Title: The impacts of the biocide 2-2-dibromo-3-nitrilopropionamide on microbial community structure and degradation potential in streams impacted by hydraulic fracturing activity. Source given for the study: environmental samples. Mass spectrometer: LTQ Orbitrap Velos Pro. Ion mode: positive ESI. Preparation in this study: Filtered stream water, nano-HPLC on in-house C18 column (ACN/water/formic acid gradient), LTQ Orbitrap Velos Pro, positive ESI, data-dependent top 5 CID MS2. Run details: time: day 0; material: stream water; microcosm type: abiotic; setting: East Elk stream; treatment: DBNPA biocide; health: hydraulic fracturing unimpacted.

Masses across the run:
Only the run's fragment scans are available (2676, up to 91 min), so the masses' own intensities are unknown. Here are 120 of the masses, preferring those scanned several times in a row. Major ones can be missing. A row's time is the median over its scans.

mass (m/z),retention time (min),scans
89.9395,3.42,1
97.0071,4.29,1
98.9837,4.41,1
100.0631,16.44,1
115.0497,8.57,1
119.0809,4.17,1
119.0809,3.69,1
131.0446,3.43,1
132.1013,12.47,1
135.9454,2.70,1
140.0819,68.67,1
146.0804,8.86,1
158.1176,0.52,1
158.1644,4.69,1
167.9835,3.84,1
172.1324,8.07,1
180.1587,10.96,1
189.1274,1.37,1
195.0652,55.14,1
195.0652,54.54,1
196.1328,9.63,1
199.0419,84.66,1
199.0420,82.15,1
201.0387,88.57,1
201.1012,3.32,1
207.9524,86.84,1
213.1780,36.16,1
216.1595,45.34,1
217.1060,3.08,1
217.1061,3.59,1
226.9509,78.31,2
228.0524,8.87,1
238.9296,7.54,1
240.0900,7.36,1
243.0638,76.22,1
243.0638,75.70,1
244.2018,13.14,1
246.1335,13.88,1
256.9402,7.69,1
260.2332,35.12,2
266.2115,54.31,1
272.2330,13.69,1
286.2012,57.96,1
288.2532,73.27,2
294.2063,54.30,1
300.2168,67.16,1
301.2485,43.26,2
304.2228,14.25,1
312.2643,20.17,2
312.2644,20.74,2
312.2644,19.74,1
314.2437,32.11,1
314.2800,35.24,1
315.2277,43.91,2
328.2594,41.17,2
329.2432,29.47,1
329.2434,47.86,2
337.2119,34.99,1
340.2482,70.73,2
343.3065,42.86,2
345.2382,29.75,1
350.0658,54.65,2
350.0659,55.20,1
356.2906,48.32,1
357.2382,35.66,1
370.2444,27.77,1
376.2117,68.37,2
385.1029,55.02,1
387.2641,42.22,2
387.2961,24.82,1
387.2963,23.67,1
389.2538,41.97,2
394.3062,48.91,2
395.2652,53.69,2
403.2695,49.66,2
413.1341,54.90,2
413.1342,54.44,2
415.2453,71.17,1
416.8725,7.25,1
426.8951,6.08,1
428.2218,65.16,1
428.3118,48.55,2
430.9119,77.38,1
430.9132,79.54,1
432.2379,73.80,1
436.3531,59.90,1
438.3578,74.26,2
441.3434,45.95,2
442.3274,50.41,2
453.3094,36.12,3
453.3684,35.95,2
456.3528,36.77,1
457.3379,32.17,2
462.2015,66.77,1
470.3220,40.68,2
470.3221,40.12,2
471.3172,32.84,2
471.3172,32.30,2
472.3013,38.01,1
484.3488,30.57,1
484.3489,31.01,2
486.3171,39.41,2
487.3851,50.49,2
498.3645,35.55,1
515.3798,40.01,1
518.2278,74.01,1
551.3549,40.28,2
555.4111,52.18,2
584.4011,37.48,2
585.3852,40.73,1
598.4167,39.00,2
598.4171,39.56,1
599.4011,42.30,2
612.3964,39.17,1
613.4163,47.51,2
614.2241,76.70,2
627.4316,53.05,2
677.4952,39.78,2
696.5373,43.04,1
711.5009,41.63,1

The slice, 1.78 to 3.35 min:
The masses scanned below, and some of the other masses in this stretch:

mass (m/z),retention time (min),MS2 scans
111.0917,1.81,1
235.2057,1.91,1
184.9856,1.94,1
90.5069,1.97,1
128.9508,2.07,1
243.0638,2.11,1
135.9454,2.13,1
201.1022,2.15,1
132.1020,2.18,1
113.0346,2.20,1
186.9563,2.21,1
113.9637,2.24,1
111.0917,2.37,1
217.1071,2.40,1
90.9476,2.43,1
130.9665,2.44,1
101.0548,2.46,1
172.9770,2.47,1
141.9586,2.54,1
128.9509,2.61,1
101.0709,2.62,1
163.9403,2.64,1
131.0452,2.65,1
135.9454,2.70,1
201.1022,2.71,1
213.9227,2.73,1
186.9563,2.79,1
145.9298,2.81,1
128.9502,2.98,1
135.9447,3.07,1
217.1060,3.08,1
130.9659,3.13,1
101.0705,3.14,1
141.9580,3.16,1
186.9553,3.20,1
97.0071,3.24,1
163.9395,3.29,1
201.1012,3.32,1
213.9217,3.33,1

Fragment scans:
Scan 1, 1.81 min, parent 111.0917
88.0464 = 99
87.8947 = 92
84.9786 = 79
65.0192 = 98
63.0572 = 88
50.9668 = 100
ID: Best ion formula, uncertain: C6H11N2+. Much of the strong signal is not assigned to this ion.

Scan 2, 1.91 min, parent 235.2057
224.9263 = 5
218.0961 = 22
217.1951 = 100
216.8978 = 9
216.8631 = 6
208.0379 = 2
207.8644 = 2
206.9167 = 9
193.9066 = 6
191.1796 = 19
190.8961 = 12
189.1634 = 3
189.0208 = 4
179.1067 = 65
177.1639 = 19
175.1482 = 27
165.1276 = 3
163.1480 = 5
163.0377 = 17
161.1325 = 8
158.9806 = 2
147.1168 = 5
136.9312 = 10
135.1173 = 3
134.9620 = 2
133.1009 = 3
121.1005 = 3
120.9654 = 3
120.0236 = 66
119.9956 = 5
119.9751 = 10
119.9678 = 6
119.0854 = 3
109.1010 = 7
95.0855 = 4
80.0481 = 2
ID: Mass differences fit H2O to 217.1951. Fragments: 217.1951 C16H25+, 177.1639 C13H21+, 175.1482 C13H19+. The ion is C16H27O+. Much of the strong signal is not assigned to this ion.

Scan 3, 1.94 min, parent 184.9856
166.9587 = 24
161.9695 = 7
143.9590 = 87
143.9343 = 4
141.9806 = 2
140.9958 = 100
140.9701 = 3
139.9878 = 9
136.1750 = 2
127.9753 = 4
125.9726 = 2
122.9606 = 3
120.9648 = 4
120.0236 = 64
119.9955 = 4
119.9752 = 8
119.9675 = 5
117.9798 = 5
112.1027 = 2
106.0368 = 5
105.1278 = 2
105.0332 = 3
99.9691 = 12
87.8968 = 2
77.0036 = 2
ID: Likely inorganic or metal-containing ion. (p = 0.80)

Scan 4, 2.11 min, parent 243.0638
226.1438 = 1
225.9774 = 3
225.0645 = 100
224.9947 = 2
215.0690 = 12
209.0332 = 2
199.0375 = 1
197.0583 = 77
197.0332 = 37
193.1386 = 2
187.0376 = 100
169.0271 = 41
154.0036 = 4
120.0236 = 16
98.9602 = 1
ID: Mass differences fit CO to 215.0690, CH2O2 to 197.0583. No formula scored well. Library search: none.

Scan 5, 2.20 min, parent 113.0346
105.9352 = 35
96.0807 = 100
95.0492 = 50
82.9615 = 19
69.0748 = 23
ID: C4H5N2O2+; most likely C4H4N2O2 as [M+H]+. No structure assigned. Much of the strong signal is not assigned to this ion.

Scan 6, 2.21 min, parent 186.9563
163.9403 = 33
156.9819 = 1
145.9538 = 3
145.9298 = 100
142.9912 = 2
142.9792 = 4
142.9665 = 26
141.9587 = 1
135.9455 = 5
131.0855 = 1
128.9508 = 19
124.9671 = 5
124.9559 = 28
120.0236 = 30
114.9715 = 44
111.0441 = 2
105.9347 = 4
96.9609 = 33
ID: Likely inorganic or metal-containing ion. (p = 0.80)

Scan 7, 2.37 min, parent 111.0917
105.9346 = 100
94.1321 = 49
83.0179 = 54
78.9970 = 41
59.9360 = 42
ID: Best ion formula, uncertain: C6H11N2+. Much of the strong signal is not assigned to this ion.

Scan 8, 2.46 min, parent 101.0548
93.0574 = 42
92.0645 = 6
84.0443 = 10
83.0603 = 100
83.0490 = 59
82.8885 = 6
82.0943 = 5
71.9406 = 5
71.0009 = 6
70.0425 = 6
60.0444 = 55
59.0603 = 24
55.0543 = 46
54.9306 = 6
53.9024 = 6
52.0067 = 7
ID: No formula scored well. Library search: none.

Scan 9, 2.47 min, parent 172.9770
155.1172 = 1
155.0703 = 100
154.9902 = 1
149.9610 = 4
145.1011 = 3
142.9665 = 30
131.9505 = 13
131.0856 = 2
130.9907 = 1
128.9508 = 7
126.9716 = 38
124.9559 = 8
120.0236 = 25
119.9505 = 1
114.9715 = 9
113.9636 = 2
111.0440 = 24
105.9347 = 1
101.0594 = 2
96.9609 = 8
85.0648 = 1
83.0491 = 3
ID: Probably not a sample metabolite as such: iron adduct ion, FeC4H7NO3+. (p = 0.94)

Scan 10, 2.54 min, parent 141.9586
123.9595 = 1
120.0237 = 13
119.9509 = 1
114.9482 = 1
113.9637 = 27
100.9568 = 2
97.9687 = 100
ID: Likely inorganic or metal-containing ion. (p = 0.80)

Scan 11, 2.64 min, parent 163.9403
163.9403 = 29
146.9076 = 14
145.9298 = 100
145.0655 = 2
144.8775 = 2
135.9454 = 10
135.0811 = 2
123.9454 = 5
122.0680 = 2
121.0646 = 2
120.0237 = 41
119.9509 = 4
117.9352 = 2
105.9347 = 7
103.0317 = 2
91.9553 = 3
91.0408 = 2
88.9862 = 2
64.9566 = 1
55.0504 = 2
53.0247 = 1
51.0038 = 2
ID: Likely inorganic or metal-containing ion. (p = 0.80)

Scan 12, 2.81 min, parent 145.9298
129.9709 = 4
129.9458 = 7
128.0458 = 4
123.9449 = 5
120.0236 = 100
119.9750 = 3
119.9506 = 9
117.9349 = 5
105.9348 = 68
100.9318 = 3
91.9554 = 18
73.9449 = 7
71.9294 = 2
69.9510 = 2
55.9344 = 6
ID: Likely inorganic or metal-containing ion. (p = 0.80)

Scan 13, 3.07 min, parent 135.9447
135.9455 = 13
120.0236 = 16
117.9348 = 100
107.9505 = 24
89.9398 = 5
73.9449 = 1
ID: Likely inorganic or metal-containing ion. (p = 0.80)

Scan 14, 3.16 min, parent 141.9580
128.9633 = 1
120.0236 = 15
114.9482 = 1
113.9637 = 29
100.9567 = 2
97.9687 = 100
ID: Likely inorganic or metal-containing ion. (p = 0.80)

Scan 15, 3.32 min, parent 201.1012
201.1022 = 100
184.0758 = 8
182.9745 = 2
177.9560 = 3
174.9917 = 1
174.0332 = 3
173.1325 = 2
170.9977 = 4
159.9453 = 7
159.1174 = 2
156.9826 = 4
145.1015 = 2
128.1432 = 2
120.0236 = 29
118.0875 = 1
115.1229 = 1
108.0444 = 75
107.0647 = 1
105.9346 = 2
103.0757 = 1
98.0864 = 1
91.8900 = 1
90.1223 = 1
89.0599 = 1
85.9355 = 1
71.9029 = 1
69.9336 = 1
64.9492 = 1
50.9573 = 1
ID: Mass differences fit NH3 to 184.0758. Best ion formula, uncertain: C12H13N2O+. This spectrum alone may not be enough to confirm it. (p = 0.67).
Possible structures for C12H12N2O [M+H]+ (probability): 0.31 4,4`-Oxydianiline, Nc1ccc(Oc2ccc(N)cc2)cc1; 0.69 none of these

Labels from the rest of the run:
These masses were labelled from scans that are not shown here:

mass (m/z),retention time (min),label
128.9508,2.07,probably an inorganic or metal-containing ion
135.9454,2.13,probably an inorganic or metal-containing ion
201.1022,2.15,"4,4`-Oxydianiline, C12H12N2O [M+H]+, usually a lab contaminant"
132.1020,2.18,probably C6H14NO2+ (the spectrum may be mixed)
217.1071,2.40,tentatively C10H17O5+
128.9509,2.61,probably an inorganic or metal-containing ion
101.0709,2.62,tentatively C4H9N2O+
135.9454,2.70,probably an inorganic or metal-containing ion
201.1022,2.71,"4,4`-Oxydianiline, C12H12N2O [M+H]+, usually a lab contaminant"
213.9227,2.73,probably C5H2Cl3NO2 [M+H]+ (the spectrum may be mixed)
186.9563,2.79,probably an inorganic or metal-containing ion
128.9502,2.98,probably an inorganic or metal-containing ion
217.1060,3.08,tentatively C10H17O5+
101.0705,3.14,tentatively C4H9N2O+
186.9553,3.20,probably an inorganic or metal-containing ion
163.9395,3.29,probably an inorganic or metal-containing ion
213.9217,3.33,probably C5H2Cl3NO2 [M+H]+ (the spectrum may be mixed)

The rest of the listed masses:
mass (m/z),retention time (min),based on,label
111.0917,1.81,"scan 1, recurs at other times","tentatively C6H11N2+ (the spectrum may be mixed) (perhaps background, or a peak's tail)"
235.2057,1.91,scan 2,probably C16H27O+ (the spectrum may be mixed)
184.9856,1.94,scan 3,probably an inorganic or metal-containing ion
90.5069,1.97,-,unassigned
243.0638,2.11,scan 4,unassigned
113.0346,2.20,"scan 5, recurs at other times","probably C4H4N2O2 [M+H]+ (the spectrum may be mixed) (perhaps background, or a peak's tail)"
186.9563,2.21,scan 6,probably an inorganic or metal-containing ion
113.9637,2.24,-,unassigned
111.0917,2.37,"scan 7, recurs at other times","tentatively C6H11N2+ (the spectrum may be mixed) (perhaps background, or a peak's tail)"
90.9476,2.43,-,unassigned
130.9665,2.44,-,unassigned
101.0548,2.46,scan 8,unassigned
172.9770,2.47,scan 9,probably an iron adduct ion
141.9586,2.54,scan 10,probably an inorganic or metal-containing ion
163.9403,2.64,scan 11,probably an inorganic or metal-containing ion
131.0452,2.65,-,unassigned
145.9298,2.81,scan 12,probably an inorganic or metal-containing ion
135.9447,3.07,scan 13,probably an inorganic or metal-containing ion
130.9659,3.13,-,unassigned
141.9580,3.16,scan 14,probably an inorganic or metal-containing ion
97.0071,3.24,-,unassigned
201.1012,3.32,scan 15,tentatively C12H13N2O+